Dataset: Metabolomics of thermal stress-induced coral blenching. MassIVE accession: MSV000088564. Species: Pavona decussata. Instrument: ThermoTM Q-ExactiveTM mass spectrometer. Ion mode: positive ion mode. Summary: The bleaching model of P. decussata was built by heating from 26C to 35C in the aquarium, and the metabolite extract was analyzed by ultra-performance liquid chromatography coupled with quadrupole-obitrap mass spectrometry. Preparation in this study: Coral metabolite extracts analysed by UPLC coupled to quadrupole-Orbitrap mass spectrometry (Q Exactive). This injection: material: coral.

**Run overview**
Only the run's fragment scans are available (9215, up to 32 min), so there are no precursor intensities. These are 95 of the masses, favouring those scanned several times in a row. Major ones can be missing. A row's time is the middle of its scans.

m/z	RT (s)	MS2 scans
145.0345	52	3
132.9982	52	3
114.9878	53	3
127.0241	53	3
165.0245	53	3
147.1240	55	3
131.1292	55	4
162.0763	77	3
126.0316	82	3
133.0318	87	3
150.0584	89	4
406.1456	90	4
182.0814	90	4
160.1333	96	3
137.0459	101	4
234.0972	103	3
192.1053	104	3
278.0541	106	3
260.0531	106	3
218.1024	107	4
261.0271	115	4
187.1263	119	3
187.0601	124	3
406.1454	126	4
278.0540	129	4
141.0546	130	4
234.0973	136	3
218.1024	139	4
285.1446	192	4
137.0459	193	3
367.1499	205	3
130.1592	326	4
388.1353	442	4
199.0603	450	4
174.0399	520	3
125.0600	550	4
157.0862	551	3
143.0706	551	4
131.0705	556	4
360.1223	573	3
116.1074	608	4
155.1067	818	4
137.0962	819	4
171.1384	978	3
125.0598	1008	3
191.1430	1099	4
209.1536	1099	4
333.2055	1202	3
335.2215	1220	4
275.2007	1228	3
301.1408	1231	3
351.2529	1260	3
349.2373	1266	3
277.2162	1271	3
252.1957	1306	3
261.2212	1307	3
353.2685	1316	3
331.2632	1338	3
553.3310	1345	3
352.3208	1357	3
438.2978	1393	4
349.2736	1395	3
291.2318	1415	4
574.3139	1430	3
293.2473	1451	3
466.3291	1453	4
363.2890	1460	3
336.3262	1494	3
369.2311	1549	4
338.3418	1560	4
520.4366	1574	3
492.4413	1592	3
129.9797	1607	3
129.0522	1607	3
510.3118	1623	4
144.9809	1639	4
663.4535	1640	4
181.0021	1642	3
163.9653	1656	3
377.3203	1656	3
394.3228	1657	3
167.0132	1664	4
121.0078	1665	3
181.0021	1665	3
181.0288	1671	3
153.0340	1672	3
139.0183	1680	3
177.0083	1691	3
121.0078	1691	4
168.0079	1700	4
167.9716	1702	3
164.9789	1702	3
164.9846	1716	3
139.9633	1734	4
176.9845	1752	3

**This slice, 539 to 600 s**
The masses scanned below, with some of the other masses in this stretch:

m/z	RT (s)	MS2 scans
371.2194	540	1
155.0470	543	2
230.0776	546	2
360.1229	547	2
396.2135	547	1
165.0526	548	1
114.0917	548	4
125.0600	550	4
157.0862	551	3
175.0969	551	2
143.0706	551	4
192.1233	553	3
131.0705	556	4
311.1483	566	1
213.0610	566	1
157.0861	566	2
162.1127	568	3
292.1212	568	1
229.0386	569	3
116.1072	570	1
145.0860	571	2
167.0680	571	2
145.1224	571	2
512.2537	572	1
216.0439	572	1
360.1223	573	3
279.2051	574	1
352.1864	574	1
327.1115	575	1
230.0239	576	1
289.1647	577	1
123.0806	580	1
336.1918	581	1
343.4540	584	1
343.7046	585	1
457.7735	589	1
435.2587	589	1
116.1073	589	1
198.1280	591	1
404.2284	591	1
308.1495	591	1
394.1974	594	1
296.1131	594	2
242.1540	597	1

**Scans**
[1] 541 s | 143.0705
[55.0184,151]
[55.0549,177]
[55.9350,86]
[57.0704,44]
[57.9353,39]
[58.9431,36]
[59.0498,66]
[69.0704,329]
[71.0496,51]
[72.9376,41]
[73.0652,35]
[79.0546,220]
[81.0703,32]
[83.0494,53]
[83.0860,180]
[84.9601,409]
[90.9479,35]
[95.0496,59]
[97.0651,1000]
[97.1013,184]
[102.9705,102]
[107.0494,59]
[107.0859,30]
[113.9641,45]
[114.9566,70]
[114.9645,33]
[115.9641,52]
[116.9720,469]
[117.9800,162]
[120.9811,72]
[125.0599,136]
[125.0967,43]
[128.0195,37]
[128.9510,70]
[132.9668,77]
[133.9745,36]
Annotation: Likely formula C7H10O3 ([M+H]+, ion C7H11O3+). Estimated probability 0.92.
Assigned peaks: m/z 125.0599 C7H9O2+ (loss of H2O) | m/z 107.0494 C7H7O+ (loss of 2 H2O) | m/z 97.0651 C6H9O+ (loss of CH2O2) | m/z 95.0496 C6H7O+ (loss of CH4O2) | m/z 83.0494 C5H7O+ (loss of C2H4O2) | m/z 79.0546 C6H7+ (loss of CH2O2 + H2O) | m/z 71.0496 C4H7O+ (loss of C3H4O2) | m/z 69.0704 C5H9+ (loss of C2H2O3) | m/z 59.0498 C3H7O+ (loss of C4H4O2) | m/z 57.0704 C4H9+ (loss of C3H2O3) | m/z 55.0549 C4H7+ (loss of C3H4O3) | m/z 55.0184 C3H3O+ (loss of C4H8O2)
Possible structures for C7H10O3 [M+H]+ (probability): 5-Ethyl-3-hydroxy-4-methyl-2(5H)-furanone, (+)-, CCC1OC(=O)C(O)=C1C 0.28 | other 0.72

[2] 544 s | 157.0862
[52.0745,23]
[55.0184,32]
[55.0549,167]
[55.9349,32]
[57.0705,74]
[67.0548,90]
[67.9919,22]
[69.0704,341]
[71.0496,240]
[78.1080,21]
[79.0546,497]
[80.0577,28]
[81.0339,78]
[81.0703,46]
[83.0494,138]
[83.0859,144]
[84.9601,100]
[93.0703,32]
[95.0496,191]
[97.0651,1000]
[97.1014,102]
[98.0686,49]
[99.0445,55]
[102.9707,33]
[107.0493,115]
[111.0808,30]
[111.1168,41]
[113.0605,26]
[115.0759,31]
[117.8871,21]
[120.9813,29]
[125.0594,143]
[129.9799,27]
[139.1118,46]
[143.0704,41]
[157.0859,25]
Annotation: The ion is C8H13O3+. Estimated probability 1.00.
Assigned peaks: m/z 157.0859 C8H13O3+ (precursor) | m/z 143.0704 C7H11O3+ (loss of CH2) | m/z 125.0594 C7H9O2+ (loss of CH4O) | m/z 107.0493 C7H7O+ | m/z 99.0445 C5H7O2+ (loss of C3H6O) | m/z 97.0651 C6H9O+ (loss of C2H4O2) | m/z 95.0496 C6H7O+ (loss of C2H6O2) | m/z 83.0859 C6H11+ (loss of C2H2O3) | m/z 83.0494 C5H7O+ (loss of C3H6O2) | m/z 81.0703 C6H9+ (loss of C2H4O3) | m/z 81.0339 C5H5O+ (loss of C3H8O2) | m/z 79.0546 C6H7+ (loss of C2H6O3) | m/z 71.0496 C4H7O+ (loss of C4H6O2) | m/z 69.0704 C5H9+ (loss of C3H4O3) | m/z 67.0548 C5H7+ (loss of C3H6O3) | m/z 57.0705 C4H9+ | m/z 55.0549 C4H7+

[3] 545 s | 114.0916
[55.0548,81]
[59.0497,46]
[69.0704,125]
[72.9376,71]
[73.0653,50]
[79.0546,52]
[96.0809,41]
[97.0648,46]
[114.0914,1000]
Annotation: The ion is C6H12NO+. Estimated probability 1.00.
Assigned peaks: m/z 114.0914 C6H12NO+ (precursor) | m/z 97.0648 C6H9O+ (loss of NH3) | m/z 96.0809 C6H10N+ (loss of H2O) | m/z 79.0546 C6H7+ (loss of H2O + NH3) | m/z 73.0653 C4H9O+ (loss of C2H3N) | m/z 69.0704 C5H9+ (loss of CH3NO) | m/z 59.0497 C3H7O+ (loss of C3H5N) | m/z 55.0548 C4H7+ (loss of C2H5NO)

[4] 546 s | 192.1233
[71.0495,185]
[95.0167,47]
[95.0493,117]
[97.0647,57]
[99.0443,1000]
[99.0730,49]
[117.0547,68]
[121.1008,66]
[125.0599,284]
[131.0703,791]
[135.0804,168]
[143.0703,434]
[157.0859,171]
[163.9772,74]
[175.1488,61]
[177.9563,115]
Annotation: Likely formula C8H14O4 ([M+NH4]+, ion C8H18NO4+). Estimated probability 0.93.
Assigned peaks: m/z 157.0859 C8H13O3+ (loss of H2O + NH3) | m/z 143.0703 C7H11O3+ | m/z 131.0703 C6H11O3+ (loss of C2H7NO) | m/z 125.0599 C7H9O2+ | m/z 117.0547 C5H9O3+ (loss of C3H9NO) | m/z 99.0443 C5H7O2+ | m/z 97.0647 C6H9O+ | m/z 95.0493 C6H7O+ | m/z 71.0495 C4H7O+
Possible structures for C8H14O4 [M+NH4]+ (probability): methyl 3-(2-methyl-1,3-dioxolan-2-yl)propanoate, COC(=O)CCC1(C)OCCO1 0.06 | methyl 4-[(2S,3S)-3-(hydroxymethyl)oxiran-2-yl]butanoate, COC(=O)CCCC1OC1CO 0.04 | other 0.90

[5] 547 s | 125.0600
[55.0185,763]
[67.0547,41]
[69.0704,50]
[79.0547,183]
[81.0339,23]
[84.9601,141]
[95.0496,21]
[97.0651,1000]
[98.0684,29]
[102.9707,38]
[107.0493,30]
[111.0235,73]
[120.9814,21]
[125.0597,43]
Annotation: Comes out with scan 1, and together they fit one molecule, C7H10O3, as [M+H]+ there and [M+H-H2O]+ here. The ion is then C7H9O2+.
Assigned peaks: m/z 125.0597 C7H9O2+ (precursor) | m/z 97.0651 C6H9O+ (loss of CO) | m/z 79.0547 C6H7+ (loss of CH2O2) | m/z 69.0704 C5H9+ (loss of C2O2) | m/z 67.0547 C5H7+ (loss of C2H2O2) | m/z 55.0185 C3H3O+ (loss of C4H6O)

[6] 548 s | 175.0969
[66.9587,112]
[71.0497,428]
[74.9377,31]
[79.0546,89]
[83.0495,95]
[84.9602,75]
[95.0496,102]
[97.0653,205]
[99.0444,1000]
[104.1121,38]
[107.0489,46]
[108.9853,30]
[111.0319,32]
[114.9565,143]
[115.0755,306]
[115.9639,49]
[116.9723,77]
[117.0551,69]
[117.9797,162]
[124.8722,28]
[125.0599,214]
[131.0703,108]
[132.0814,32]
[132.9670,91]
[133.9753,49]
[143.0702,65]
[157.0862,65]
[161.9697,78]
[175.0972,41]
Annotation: Comes out with scan 4, and together they fit one molecule, C8H14O4, as [M+NH4]+ there and [M+H]+ here. So this ion is probably C8H15O4+.
Assigned peaks: m/z 175.0972 C8H15O4+ (precursor) | m/z 157.0862 C8H13O3+ (loss of H2O) | m/z 143.0702 C7H11O3+ (loss of CH4O) | m/z 131.0703 C6H11O3+ (loss of C2H4O) | m/z 125.0599 C7H9O2+ | m/z 117.0551 C5H9O3+ (loss of C3H6O) | m/z 115.0755 C6H11O2+ (loss of C2H4O2) | m/z 107.0489 C7H7O+ | m/z 99.0444 C5H7O2+ (loss of C3H8O2) | m/z 97.0653 C6H9O+ (loss of C2H6O3) | m/z 95.0496 C6H7O+ | m/z 83.0495 C5H7O+ (loss of C3H8O3) | m/z 79.0546 C6H7+ | m/z 71.0497 C4H7O+

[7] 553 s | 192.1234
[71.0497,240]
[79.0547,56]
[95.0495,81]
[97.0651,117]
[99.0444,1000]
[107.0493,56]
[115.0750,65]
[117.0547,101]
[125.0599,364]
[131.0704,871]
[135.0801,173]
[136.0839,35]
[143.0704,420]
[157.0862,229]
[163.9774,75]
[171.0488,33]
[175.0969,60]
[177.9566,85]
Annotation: Likely formula C8H14O4 ([M+NH4]+, ion C8H18NO4+). Estimated probability 0.93.
Assigned peaks: m/z 175.0969 C8H15O4+ (loss of NH3) | m/z 157.0862 C8H13O3+ (loss of H2O + NH3) | m/z 143.0704 C7H11O3+ | m/z 131.0704 C6H11O3+ (loss of C2H7NO) | m/z 125.0599 C7H9O2+ | m/z 117.0547 C5H9O3+ (loss of C3H9NO) | m/z 115.0750 C6H11O2+ (loss of C2H7NO2) | m/z 107.0493 C7H7O+ | m/z 99.0444 C5H7O2+ | m/z 97.0651 C6H9O+ | m/z 95.0495 C6H7O+ | m/z 79.0547 C6H7+ | m/z 71.0497 C4H7O+
Possible structures for C8H14O4 [M+NH4]+ (probability): methyl 3-(2-methyl-1,3-dioxolan-2-yl)propanoate, COC(=O)CCC1(C)OCCO1 0.06 | methyl 4-[(2S,3S)-3-(hydroxymethyl)oxiran-2-yl]butanoate, COC(=O)CCCC1OC1CO 0.04 | other 0.90

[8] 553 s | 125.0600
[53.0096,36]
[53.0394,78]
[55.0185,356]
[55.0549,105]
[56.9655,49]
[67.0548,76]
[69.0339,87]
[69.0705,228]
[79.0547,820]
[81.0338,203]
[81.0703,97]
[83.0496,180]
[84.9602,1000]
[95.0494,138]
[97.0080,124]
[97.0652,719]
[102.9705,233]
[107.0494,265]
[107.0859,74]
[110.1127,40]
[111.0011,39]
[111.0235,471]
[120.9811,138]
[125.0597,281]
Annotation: Comes out with scan 1, and together they fit one molecule, C7H10O3, as [M+H]+ there and [M+H-H2O]+ here. The ion is then C7H9O2+.
Assigned peaks: m/z 125.0597 C7H9O2+ (precursor) | m/z 107.0494 C7H7O+ (loss of H2O) | m/z 97.0652 C6H9O+ (loss of CO) | m/z 95.0494 C6H7O+ (loss of CH2O) | m/z 83.0496 C5H7O+ (loss of C2H2O) | m/z 81.0703 C6H9+ (loss of CO2) | m/z 81.0338 C5H5O+ (loss of C2H4O) | m/z 79.0547 C6H7+ (loss of CH2O2) | m/z 69.0705 C5H9+ (loss of C2O2) | m/z 69.0339 C4H5O+ (loss of C3H4O) | m/z 67.0548 C5H7+ (loss of C2H2O2) | m/z 55.0549 C4H7+ (loss of C3H2O2) | m/z 55.0185 C3H3O+ (loss of C4H6O) | m/z 53.0394 C4H5+ (loss of C3H4O2)

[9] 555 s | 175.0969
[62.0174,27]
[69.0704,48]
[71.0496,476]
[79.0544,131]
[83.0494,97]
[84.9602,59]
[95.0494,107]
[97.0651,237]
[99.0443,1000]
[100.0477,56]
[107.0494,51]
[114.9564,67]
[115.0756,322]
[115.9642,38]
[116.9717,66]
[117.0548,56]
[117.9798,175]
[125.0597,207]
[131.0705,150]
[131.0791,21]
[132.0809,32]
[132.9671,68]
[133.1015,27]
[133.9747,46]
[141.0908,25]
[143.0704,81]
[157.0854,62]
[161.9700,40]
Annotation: Elutes with scan 4, and the two masses fit one molecule, C8H14O4, as [M+NH4]+ there and [M+H]+ here. So this ion is probably C8H15O4+.
Assigned peaks: m/z 157.0854 C8H13O3+ (loss of H2O) | m/z 143.0704 C7H11O3+ (loss of CH4O) | m/z 131.0705 C6H11O3+ (loss of C2H4O) | m/z 125.0597 C7H9O2+ | m/z 117.0548 C5H9O3+ (loss of C3H6O) | m/z 115.0756 C6H11O2+ (loss of C2H4O2) | m/z 107.0494 C7H7O+ | m/z 99.0443 C5H7O2+ (loss of C3H8O2) | m/z 97.0651 C6H9O+ (loss of C2H6O3) | m/z 95.0494 C6H7O+ | m/z 83.0494 C5H7O+ (loss of C3H8O3) | m/z 79.0544 C6H7+ | m/z 71.0496 C4H7O+ | m/z 69.0704 C5H9+

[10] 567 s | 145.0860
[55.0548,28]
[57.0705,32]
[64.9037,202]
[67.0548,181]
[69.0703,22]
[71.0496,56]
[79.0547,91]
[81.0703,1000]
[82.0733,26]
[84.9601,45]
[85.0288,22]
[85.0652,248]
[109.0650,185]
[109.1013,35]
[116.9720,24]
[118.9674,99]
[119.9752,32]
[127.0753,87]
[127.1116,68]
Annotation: Likely formula C7H12O3 ([M+H]+, ion C7H13O3+). Estimated probability 0.95.
Assigned peaks: m/z 127.0753 C7H11O2+ (loss of H2O) | m/z 109.0650 C7H9O+ (loss of 2 H2O) | m/z 85.0652 C5H9O+ (loss of C2H4O2) | m/z 81.0703 C6H9+ (loss of CH2O2 + H2O) | m/z 79.0547 C6H7+ | m/z 71.0496 C4H7O+ (loss of C3H6O2) | m/z 67.0548 C5H7+ (loss of C2H6O3)

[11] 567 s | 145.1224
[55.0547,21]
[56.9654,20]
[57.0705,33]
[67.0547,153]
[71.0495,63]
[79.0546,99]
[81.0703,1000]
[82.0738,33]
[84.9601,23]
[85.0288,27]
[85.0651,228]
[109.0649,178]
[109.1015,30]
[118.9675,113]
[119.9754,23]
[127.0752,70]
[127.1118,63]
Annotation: Likely formula C8H16O2 ([M+H]+, ion C8H17O2+). Estimated probability 0.96.
Assigned peaks: m/z 127.1118 C8H15O+ (loss of H2O) | m/z 85.0651 C5H9O+ (loss of C3H8O) | m/z 81.0703 C6H9+ | m/z 79.0546 C6H7+ | m/z 71.0495 C4H7O+ (loss of C4H10O) | m/z 67.0547 C5H7+

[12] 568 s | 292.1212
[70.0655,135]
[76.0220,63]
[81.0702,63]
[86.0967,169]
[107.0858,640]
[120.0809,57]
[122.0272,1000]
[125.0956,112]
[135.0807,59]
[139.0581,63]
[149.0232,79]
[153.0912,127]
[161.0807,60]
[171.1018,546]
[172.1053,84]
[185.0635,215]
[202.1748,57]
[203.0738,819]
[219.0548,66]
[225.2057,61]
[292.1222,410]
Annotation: Likely formula C12H21NO5S ([M+H]+, ion C12H22NO5S+). Estimated probability 0.95. Likely class: Carboxylic acids and derivatives.
Assigned peaks: m/z 292.1222 C12H22NO5S+ (precursor) | m/z 203.0738 C9H15O3S+ (loss of C3H7NO2) | m/z 185.0635 C9H13O2S+ | m/z 171.1018 C9H15O3+ | m/z 161.0807 C7H13O4+ | m/z 153.0912 C9H13O2+ | m/z 149.0232 C8H5O3+ | m/z 139.0581 C8H11S+ | m/z 135.0807 C9H11O+ | m/z 125.0956 C8H13O+ | m/z 122.0272 C3H8NO2S+ | m/z 120.0809 C8H10N+ | m/z 107.0858 C8H11+ | m/z 86.0967 C5H12N+ | m/z 81.0702 C6H9+ | m/z 76.0220 C2H6NS+ | m/z 70.0655 C4H8N+

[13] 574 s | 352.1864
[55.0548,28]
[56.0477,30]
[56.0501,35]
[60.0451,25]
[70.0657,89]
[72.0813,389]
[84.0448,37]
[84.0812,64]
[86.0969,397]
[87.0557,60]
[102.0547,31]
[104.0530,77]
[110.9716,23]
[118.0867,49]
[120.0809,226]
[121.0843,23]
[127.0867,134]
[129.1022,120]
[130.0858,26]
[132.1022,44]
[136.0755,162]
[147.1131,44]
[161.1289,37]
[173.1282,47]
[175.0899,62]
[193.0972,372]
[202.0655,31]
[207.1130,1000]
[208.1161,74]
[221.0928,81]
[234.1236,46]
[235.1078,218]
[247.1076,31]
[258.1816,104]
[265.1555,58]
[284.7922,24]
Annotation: Likely formula C17H25N3O5 ([M+H]+, ion C17H26N3O5+). Estimated probability 0.96.
Assigned peaks: m/z 265.1555 C14H21N2O3+ (loss of C3H5NO2) | m/z 235.1078 C12H15N2O3+ | m/z 234.1236 C12H16N3O2+ | m/z 221.0928 C11H13N2O3+ | m/z 207.1130 C11H15N2O2+ | m/z 193.0972 C10H13N2O2+ | m/z 173.1282 C8H17N2O2+ | m/z 147.1131 C6H15N2O2+ | m/z 136.0755 C8H10NO+ | m/z 132.1022 C6H14NO2+ | m/z 129.1022 C6H13N2O+ | m/z 127.0867 C6H11N2O+ | m/z 120.0809 C8H10N+ | m/z 118.0867 C5H12NO2+ | m/z 87.0557 C3H7N2O+ | m/z 86.0969 C5H12N+ | m/z 84.0812 C5H10N+ | m/z 72.0813 C4H10N+ | m/z 70.0657 C4H8N+

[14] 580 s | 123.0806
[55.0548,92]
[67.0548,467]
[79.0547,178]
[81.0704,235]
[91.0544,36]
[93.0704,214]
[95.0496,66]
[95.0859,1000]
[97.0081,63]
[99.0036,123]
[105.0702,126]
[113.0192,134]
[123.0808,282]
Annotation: The ion is C8H11O+. Estimated probability 1.00.
Assigned peaks: m/z 123.0808 C8H11O+ (precursor) | m/z 105.0702 C8H9+ (loss of H2O) | m/z 95.0859 C7H11+ (loss of CO) | m/z 95.0496 C6H7O+ (loss of C2H4) | m/z 93.0704 C7H9+ (loss of CH2O) | m/z 81.0704 C6H9+ (loss of C2H2O) | m/z 79.0547 C6H7+ (loss of C2H4O) | m/z 67.0548 C5H7+ (loss of C3H4O) | m/z 55.0548 C4H7+ (loss of C4H4O)

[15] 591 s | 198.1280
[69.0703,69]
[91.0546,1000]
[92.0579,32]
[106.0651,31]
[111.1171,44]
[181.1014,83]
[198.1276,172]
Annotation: The ion is C14H16N+. Estimated probability 1.00. Likely class: Benzene and substituted derivatives.
Assigned peaks: m/z 198.1276 C14H16N+ (precursor) | m/z 181.1014 C14H13+ (loss of NH3) | m/z 91.0546 C7H7+ | m/z 69.0703 C5H9+

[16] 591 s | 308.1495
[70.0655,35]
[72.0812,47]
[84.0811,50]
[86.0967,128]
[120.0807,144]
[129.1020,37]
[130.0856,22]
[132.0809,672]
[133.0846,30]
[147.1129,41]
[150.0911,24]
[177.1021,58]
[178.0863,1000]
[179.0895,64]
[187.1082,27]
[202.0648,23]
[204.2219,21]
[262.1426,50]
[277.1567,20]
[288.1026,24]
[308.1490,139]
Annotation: Likely formula C16H21NO5 ([M+H]+, ion C16H22NO5+). Estimated probability 0.84. Likely class: Carboxylic acids and derivatives.
Assigned peaks: m/z 308.1490 C16H22NO5+ (precursor) | m/z 178.0863 C10H12NO2+ | m/z 132.0809 C9H10N+ | m/z 120.0807 C8H10N+ | m/z 86.0967 C5H12N+ | m/z 84.0811 C5H10N+ | m/z 72.0812 C4H10N+

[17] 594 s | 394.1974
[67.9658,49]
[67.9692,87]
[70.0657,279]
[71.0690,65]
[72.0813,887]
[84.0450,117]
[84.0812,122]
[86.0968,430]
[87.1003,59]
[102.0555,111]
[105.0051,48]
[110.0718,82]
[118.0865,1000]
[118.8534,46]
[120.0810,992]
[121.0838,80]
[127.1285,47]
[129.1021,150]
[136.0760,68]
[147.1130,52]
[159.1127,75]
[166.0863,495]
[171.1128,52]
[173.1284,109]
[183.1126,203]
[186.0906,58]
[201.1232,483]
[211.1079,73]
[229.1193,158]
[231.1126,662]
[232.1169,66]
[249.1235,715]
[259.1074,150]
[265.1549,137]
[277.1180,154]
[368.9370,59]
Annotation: Likely formula C19H27N3O6 ([M+H]+, ion C19H28N3O6+). Estimated probability 0.98. Likely class: Polypeptides.
Assigned peaks: m/z 277.1180 C14H17N2O4+ | m/z 265.1549 C14H21N2O3+ | m/z 259.1074 C14H15N2O3+ | m/z 249.1235 C13H17N2O3+ | m/z 231.1126 C13H15N2O2+ | m/z 229.1193 C10H17N2O4+ | m/z 211.1079 C10H15N2O3+ | m/z 201.1232 C9H17N2O3+ | m/z 183.1126 C9H15N2O2+ | m/z 173.1284 C8H17N2O2+ | m/z 171.1128 C8H15N2O2+ | m/z 166.0863 C9H12NO2+ | m/z 159.1127 C7H15N2O2+ | m/z 147.1130 C6H15N2O2+ | m/z 136.0760 C8H10NO+ | m/z 129.1021 C6H13N2O+ | m/z 120.0810 C8H10N+ | m/z 118.0865 C5H12NO2+ | m/z 110.0718 C5H8N3+ | m/z 102.0555 C4H8NO2+ | m/z 86.0968 C5H12N+ | m/z 84.0812 C5H10N+ | m/z 84.0450 C4H6NO+ | m/z 72.0813 C4H10N+ | m/z 70.0657 C4H8N+
Possible structures for C19H27N3O6 [M+H]+ (probability): Glu-Phe-Val, CC(C)C(NC(=O)C(Cc1ccccc1)NC(=O)C(N)CCC(=O)O)C(=O)O 0.49 | other 0.51

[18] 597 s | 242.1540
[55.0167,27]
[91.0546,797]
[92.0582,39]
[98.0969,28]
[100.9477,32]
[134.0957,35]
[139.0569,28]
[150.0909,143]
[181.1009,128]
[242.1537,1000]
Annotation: The ion is C16H20NO+. Estimated probability 1.00. Likely class: Benzene and substituted derivatives.
Assigned peaks: m/z 242.1537 C16H20NO+ (precursor) | m/z 181.1009 C14H13+ (loss of C2H7NO) | m/z 150.0909 C9H12NO+ (loss of C7H8) | m/z 91.0546 C7H7+

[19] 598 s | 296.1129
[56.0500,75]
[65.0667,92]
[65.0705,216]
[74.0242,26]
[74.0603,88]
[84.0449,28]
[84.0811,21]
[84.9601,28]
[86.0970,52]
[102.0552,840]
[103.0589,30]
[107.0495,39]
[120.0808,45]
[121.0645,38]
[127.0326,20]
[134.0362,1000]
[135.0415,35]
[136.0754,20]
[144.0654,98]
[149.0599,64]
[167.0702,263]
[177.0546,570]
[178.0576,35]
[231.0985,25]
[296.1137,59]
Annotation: Likely formula C14H17NO6 ([M+H]+, ion C14H18NO6+). Estimated probability 0.94.
Assigned peaks: m/z 296.1137 C14H18NO6+ (precursor) | m/z 177.0546 C10H9O3+ | m/z 167.0702 C9H11O3+ | m/z 149.0599 C9H9O2+ | m/z 144.0654 C6H10NO3+ | m/z 134.0362 C8H6O2+• | m/z 120.0808 C8H10N+ | m/z 102.0552 C4H8NO2+ | m/z 86.0970 C5H12N+ | m/z 74.0603 C3H8NO+ | m/z 56.0500 C3H6N+
Possible structures for C14H17NO6 [M+H]+ (probability): COC(=Cc1ccc(O)cc1)C(=O)NC(C(=O)O)C(C)O 0.12 | other 0.88

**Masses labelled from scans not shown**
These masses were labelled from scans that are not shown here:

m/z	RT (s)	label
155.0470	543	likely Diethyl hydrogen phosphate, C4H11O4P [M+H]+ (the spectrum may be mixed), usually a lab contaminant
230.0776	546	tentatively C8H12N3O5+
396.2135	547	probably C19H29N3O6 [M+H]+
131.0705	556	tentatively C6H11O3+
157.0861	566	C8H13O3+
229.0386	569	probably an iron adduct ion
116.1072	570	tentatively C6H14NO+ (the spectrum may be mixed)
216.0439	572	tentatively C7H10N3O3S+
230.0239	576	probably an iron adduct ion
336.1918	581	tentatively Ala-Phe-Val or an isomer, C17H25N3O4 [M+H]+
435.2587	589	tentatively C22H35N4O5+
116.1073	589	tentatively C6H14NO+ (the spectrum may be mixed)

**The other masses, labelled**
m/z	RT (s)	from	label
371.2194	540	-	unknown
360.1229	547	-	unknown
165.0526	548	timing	probably [M+Na]+ of the molecule that gives 143.0706 (C7H10O3)
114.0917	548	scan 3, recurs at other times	C6H12NO+ (perhaps background, or a peak's tail)
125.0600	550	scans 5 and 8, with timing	probably [M+H-H2O]+ of the molecule that gives 143.0706 (C7H10O3)
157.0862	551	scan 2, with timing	probably [M+H-H2O]+ of the molecule that gives 192.1233 (C8H14O4)
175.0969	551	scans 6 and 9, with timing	probably [M+H]+ of the molecule that gives 192.1233 (C8H14O4)
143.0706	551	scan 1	probably C7H10O3 [M+H]+
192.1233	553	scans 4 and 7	probably C8H14O4 [M+NH4]+
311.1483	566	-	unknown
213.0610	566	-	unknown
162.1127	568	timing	probably [M+NH4]+ of the molecule that gives 145.0860 (C7H12O3)
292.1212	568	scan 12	probably C12H21NO5S [M+H]+
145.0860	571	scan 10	probably C7H12O3 [M+H]+
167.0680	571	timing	probably [M+Na]+ of the molecule that gives 145.0860 (C7H12O3)
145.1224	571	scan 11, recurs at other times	probably C8H16O2 [M+H]+ (perhaps background, or a peak's tail)
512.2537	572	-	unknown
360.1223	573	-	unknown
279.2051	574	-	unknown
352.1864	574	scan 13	probably C17H25N3O5 [M+H]+
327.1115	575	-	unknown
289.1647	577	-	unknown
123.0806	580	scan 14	C8H11O+
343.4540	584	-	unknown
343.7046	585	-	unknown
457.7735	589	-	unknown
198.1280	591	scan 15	C14H16N+
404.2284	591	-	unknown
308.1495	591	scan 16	probably C16H21NO5 [M+H]+
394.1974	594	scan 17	probably C19H27N3O6 [M+H]+
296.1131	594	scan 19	probably C14H17NO6 [M+H]+
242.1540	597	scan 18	C16H20NO+

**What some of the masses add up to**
- At 551 s, 3 masses probably come from one molecule, C7H10O3: 143.0706 [M+H]+, 165.0526 [M+Na]+ and 125.0600 [M+H-H2O]+.
- At 553 s, 3 masses probably come from one molecule, C8H14O4: 192.1233 [M+NH4]+, 175.0969 [M+H]+ and 157.0862 [M+H-H2O]+.
- At 571 s, 3 masses probably come from one molecule, C7H12O3: 145.0860 [M+H]+, 167.0680 [M+Na]+ and 162.1127 [M+NH4]+.